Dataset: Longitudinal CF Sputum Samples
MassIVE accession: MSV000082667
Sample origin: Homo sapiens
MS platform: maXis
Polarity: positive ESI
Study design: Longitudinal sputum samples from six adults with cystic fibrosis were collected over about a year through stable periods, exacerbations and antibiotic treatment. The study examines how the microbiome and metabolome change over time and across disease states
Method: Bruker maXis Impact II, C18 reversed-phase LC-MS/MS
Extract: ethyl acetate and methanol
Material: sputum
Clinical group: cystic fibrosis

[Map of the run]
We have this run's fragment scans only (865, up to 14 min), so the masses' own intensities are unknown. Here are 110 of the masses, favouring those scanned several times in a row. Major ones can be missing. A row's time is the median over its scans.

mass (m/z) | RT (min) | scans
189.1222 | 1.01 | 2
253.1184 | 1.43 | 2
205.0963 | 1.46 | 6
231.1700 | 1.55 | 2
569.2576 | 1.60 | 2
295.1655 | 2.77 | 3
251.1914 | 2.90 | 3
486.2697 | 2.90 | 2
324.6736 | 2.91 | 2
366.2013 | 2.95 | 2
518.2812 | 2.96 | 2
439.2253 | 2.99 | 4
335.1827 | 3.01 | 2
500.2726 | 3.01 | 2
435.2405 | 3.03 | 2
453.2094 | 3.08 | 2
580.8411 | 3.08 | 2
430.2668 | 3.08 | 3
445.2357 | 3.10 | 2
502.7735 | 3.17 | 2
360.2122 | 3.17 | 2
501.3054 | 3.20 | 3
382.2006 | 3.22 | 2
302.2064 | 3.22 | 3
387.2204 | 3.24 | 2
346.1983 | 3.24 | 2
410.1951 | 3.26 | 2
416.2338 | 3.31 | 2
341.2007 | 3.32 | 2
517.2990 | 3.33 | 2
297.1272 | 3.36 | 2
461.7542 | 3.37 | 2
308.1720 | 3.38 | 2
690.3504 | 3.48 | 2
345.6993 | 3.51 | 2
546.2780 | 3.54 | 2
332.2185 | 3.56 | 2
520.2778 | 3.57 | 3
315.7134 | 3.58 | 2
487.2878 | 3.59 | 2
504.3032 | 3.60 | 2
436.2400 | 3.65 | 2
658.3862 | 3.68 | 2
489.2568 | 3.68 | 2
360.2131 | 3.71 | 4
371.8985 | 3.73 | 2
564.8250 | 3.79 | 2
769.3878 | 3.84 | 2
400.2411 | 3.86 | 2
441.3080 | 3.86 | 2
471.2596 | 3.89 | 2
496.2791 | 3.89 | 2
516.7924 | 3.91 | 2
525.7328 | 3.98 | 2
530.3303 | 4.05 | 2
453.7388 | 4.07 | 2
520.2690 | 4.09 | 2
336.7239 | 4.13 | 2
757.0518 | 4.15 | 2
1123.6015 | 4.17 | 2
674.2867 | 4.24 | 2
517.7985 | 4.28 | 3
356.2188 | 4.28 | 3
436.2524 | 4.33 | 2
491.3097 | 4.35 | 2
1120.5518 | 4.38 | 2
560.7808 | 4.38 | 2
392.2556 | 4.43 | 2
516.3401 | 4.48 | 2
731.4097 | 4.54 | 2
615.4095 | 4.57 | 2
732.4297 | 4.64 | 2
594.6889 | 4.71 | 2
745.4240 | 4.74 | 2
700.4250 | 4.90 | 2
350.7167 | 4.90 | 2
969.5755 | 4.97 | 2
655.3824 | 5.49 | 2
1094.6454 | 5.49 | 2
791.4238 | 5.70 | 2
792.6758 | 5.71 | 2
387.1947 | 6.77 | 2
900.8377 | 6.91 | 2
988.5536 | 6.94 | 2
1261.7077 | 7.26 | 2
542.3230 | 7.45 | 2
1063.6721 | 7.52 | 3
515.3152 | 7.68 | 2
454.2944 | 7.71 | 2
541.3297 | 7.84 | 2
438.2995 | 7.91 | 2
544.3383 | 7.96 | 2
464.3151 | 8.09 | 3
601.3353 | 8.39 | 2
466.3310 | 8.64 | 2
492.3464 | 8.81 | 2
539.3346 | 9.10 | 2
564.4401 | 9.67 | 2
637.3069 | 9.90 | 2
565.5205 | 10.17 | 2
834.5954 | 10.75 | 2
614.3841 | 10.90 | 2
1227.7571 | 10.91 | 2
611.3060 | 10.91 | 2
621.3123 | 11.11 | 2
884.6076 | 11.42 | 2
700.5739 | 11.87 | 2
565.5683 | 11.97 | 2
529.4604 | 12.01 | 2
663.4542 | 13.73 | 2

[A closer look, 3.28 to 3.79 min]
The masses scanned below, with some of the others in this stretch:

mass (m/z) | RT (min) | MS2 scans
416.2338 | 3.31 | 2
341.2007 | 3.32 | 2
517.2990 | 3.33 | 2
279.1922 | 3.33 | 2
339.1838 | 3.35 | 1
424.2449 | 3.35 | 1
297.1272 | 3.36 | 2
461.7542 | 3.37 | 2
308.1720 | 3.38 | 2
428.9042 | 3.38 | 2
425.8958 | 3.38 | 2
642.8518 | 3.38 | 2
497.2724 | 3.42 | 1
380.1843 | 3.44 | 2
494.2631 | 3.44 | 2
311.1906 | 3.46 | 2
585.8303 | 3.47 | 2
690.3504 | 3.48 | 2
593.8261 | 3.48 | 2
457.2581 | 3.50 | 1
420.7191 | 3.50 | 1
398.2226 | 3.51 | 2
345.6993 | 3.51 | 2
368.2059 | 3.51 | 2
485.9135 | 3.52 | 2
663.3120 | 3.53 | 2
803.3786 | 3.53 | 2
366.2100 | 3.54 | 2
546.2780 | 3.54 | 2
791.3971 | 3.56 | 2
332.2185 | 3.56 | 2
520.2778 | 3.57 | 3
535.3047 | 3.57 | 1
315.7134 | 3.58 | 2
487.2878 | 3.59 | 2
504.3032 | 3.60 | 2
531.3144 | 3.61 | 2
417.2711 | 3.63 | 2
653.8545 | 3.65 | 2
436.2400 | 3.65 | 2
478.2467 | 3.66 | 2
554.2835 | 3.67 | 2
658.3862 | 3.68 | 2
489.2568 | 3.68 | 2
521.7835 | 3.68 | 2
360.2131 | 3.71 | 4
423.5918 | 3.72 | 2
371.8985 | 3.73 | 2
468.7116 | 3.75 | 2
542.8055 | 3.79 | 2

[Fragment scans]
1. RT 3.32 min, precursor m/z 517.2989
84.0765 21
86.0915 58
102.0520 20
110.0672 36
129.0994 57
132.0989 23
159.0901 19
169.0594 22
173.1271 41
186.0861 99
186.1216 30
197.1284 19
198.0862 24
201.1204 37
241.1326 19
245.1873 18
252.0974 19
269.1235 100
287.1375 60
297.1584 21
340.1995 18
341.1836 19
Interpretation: Ion C22H41N6O8+, likely [M+H]+ of C22H40N6O8; structure open.
Annotated peaks:
- m/z 186.0861 C7H12N3O3+
- m/z 197.1284 C10H17N2O2+
- m/z 198.0862 C8H12N3O3+
- m/z 241.1326 C15H17N2O+
- m/z 245.1873 C15H23N3+•
- m/z 252.0974 C11H14N3O4+
- m/z 287.1375 C13H21NO6+•
- m/z 340.1995 C20H26N3O2+
- m/z 341.1836 C20H25N2O3+

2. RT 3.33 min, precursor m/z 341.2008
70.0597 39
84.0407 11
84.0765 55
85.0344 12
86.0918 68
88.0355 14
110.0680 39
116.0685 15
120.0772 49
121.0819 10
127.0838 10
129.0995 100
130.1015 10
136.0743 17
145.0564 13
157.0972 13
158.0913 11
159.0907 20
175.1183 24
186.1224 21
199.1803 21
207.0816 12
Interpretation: Fragments with one fitting formula: 159.0907 C10H11N2+, 158.0913 C6H12N3O2+. Possible markers: 159.0907 (tryptophan immonium). No formula scored well. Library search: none.

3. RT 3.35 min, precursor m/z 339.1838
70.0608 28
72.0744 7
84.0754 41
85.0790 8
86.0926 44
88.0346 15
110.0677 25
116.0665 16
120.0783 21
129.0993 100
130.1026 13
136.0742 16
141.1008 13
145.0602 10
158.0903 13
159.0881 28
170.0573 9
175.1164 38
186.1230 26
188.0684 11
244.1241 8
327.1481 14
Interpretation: No formula scored well. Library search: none.

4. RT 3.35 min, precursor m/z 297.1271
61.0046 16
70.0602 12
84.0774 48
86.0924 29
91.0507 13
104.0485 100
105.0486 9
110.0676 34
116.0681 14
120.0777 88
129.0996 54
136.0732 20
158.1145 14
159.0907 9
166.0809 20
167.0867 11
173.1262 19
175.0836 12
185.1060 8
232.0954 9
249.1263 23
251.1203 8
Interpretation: Fragments with one fitting formula: 159.0907 C10H11N2+, 104.0485 C7H6N+. No formula scored well. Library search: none.

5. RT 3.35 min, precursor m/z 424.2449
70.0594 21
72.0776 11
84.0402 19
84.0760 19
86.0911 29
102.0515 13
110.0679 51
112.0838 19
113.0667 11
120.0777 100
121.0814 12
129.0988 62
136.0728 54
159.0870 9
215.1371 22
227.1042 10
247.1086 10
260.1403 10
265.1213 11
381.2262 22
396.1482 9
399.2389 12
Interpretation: No formula scored well. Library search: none.

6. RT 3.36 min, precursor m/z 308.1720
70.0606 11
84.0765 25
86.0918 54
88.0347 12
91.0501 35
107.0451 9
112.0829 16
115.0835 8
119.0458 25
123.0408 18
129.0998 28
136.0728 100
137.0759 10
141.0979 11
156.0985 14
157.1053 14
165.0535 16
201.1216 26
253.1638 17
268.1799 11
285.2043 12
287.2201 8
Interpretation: Tentative composition C14H22N5O3+. The call may need more than this one scan.

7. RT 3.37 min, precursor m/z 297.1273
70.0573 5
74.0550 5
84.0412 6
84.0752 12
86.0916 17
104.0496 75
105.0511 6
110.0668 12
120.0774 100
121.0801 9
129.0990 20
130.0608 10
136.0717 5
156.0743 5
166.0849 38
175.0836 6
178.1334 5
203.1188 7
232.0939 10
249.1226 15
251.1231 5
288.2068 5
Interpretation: Tentative composition C14H21N2O3S+. The call may need more than this one scan.
Chance of each structure for C14H20N2O3S [M+H]+:
- H-Met-Phe-OH, CSCCC(N)C(=O)NC(Cc1ccccc1)C(=O)O (26%)
- none of these (74%)
Annotated peaks:
- m/z 104.0496 C7H6N+
- m/z 166.0849 C9H12NO2+
- m/z 249.1226 C13H17N2O3+ loss of CH4S

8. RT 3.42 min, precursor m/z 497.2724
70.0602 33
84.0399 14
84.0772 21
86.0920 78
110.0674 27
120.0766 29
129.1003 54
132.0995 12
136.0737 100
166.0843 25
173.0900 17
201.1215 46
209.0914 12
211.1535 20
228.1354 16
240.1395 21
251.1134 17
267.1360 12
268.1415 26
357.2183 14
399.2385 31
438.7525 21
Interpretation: Tentative composition C22H37N6O7+. The call may need more than this one scan.
Chance of each structure for C22H36N6O7 [M+H]+:
- CCC(C)C(NC(=O)C1CCCN1C(=O)CN)C(=O)N1CCCC1C(=O)NC(CC(N)=O)C(=O)O (10%)
- none of these (90%)
Annotated peaks:
- m/z 166.0843 C7H10N4O+•
- m/z 209.0914 C10H13N2O3+

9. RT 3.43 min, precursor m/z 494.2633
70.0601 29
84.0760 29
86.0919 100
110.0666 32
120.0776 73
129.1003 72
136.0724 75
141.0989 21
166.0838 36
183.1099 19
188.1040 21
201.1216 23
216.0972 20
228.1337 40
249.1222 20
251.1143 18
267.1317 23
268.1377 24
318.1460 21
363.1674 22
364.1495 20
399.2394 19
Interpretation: No formula scored well. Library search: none.

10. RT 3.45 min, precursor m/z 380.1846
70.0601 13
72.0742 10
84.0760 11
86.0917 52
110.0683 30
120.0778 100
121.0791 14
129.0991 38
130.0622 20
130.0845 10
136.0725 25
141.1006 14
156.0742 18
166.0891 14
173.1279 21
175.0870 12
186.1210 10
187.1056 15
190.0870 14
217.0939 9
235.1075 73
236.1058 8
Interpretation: Tentatively Asp-Phe-Val, CC(C)C(NC(=O)C(Cc1ccccc1)NC(=O)C(N)CC(=O)O)C(=O)O or a related isomer (C18H25N3O6, [M+H]+).
Annotated peaks:
- m/z 173.1279 C8H17N2O2+
- m/z 175.0870 C10H11N2O+
- m/z 190.0870 C11H12NO2+
- m/z 235.1075 C12H15N2O3+
- m/z 236.1058 C16H14NO+

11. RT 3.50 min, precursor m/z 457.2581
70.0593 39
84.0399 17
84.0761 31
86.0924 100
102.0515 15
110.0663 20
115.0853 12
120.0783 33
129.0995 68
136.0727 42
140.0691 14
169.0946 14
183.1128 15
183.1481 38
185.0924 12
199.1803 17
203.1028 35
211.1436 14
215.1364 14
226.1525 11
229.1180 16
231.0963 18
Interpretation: No formula scored well. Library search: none.

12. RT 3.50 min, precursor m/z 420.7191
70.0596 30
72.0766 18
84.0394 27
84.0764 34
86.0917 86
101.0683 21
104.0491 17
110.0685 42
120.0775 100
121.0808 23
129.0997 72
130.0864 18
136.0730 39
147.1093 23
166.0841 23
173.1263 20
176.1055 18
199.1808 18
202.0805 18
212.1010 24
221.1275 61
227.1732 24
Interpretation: Fragments with one fitting formula: 130.0864 C6H12NO2+, 104.0491 C7H6N+. No formula scored well. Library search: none.

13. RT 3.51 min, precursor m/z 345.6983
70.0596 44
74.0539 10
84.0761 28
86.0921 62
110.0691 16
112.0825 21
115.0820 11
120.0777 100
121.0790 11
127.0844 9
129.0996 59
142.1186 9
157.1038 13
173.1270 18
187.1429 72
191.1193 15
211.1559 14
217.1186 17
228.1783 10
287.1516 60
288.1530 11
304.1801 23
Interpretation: No formula scored well. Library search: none.

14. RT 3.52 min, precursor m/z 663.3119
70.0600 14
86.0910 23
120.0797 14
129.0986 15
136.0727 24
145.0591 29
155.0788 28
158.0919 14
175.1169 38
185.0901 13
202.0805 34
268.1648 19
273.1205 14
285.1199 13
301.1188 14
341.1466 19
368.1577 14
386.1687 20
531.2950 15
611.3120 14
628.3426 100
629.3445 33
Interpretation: No formula scored well. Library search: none.

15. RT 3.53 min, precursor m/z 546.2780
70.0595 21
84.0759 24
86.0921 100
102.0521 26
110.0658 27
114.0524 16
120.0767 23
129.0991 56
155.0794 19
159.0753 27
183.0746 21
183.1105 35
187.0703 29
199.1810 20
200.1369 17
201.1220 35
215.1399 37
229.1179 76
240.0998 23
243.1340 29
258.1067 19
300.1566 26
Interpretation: Ion C23H40N5O10+, likely [M+H]+ of C23H39N5O10; structure open.
Annotated peaks:
- m/z 155.0794 C5H9N5O+•
- m/z 159.0753 C6H11N2O3+
- m/z 183.0746 C6H9N5O2+•
- m/z 183.1105 C7H13N5O+•
- m/z 187.0703 C7H11N2O4+
- m/z 199.1810 C11H23N2O+
- m/z 215.1399 C13H17N3+•
- m/z 229.1179 C10H17N2O4+
- m/z 243.1340 C11H19N2O4+
- m/z 258.1067 C10H16N3O5+

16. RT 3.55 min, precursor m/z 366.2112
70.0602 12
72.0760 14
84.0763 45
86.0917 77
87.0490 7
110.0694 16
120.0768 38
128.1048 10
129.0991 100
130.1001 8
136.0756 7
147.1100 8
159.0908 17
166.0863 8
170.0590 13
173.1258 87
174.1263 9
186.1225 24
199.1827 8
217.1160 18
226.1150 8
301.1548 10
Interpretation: Fragments with one fitting formula: 159.0908 C10H11N2+. Possible markers: 159.0908 (tryptophan immonium). No formula scored well. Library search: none.

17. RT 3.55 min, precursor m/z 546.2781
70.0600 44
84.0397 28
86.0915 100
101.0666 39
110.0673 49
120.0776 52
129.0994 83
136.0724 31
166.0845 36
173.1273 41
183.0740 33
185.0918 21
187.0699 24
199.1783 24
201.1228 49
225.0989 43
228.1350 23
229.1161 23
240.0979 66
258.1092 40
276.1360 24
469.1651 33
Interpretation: Ion C23H40N5O10+, likely [M+H]+ of C23H39N5O10; structure open. A better scan would help confirm this.
Annotated peaks:
- m/z 166.0845 C7H10N4O+•
- m/z 173.1273 C8H17N2O2+
- m/z 185.0918 C8H13N2O3+
- m/z 229.1161 C8H15N5O3+•
- m/z 240.0979 C10H14N3O4+

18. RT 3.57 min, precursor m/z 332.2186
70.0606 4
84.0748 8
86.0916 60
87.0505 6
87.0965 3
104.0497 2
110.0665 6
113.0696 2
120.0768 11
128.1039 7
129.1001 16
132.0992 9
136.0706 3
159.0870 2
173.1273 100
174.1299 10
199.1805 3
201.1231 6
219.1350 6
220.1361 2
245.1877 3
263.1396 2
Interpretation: Tentative composition C15H30N3O5+. The call may need more than this one scan.
Annotated peaks:
- m/z 173.1273 C8H17N2O2+

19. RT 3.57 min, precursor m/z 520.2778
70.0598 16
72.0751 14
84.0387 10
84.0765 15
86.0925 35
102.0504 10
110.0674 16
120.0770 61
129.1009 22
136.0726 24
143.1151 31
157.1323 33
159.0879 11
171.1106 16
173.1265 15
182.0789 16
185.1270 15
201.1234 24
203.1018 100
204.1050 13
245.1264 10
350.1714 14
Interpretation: Tentative composition C25H38N5O7+.
Annotated peaks:
- m/z 157.1323 C8H17N2O+
- m/z 159.0879 C5H11N4O2+
- m/z 203.1018 C8H15N2O4+
- m/z 350.1714 C17H24N3O5+

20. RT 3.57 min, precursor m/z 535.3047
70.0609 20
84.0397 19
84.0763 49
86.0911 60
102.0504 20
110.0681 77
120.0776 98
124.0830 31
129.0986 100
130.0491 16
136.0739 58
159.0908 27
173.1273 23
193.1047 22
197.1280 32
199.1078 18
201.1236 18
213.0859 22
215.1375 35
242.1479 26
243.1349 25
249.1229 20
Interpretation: Fragments with one fitting formula: 159.0908 C10H11N2+, 130.0491 C5H8NO3+. Possible markers: 159.0908 (tryptophan immonium). No formula scored well. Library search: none.

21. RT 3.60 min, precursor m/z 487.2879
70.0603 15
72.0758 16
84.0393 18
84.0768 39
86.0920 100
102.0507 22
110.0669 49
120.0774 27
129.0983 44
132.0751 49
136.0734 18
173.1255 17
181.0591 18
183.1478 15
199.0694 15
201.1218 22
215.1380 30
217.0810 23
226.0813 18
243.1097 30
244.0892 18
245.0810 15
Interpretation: Tentative composition C21H39N6O7+.
Annotated peaks:
- m/z 181.0591 C6H7N5O2+•
- m/z 183.1478 C10H19N2O+
- m/z 199.0694 C6H9N5O3+•
- m/z 215.1380 C10H19N2O3+
- m/z 217.0810 C8H13N2O5+
- m/z 226.0813 C9H12N3O4+

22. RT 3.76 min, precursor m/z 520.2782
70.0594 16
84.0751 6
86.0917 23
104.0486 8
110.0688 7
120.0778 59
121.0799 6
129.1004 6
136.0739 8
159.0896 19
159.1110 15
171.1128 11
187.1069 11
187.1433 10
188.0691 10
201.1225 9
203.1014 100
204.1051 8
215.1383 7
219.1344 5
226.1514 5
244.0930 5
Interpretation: Tentative composition C25H38N5O7+.
Chance of each structure for C25H37N5O7 [M+H]+:
- CCOC(=O)C(NC(=O)CNC(=O)C(Cc1ccccc1)NC(=O)C(CC(C)C)NC(=O)CN)C(C)=O (21%)
- CCC(C)C(NC(=O)C(CC(C)C)NC(=O)O)C(=O)C(=O)NCC(=O)NC(Cc1ccccc1)C(N)=O (8%)
- none of these (71%)
Annotated peaks:
- m/z 104.0486 C7H6N+
- m/z 171.1128 C8H15N2O2+
- m/z 187.1069 C8H15N2O3+
- m/z 187.1433 C9H19N2O2+
- m/z 203.1014 C8H15N2O4+
- m/z 215.1383 C10H19N2O3+
- m/z 219.1344 C9H19N2O4+
- m/z 226.1514 C6H20N5O4+
- m/z 244.0930 C9H14N3O5+

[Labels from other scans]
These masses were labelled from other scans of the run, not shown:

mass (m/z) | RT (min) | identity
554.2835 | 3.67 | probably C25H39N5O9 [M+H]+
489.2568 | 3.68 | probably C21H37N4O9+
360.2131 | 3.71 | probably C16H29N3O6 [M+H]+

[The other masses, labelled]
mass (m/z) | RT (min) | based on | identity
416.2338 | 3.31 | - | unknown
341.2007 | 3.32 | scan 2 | unknown
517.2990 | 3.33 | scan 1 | probably C22H40N6O8 [M+H]+
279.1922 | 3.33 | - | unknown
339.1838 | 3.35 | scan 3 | unknown
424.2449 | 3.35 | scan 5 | unknown
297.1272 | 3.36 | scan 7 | tentatively C14H21N2O3S+
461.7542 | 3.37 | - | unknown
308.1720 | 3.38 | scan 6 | tentatively C14H22N5O3+
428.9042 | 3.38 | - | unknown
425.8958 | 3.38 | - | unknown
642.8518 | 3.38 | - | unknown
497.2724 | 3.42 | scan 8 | tentatively C22H37N6O7+
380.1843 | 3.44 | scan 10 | tentatively Asp-Phe-Val or an isomer, C18H25N3O6 [M+H]+
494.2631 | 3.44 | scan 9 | unknown
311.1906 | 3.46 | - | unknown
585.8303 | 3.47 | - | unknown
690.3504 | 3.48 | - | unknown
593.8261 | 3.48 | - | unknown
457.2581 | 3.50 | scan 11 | unknown
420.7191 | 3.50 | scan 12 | unknown
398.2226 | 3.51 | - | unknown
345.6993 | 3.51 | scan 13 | unknown
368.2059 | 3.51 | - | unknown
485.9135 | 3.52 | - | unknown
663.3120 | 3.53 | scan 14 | unknown
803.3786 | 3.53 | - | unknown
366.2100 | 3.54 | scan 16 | unknown
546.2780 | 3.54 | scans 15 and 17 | probably C23H39N5O10 [M+H]+
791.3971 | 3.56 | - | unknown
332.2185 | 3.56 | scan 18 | tentatively C15H30N3O5+
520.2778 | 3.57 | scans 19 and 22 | tentatively C25H38N5O7+
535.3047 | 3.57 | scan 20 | unknown
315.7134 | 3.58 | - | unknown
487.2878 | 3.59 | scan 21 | tentatively C21H39N6O7+
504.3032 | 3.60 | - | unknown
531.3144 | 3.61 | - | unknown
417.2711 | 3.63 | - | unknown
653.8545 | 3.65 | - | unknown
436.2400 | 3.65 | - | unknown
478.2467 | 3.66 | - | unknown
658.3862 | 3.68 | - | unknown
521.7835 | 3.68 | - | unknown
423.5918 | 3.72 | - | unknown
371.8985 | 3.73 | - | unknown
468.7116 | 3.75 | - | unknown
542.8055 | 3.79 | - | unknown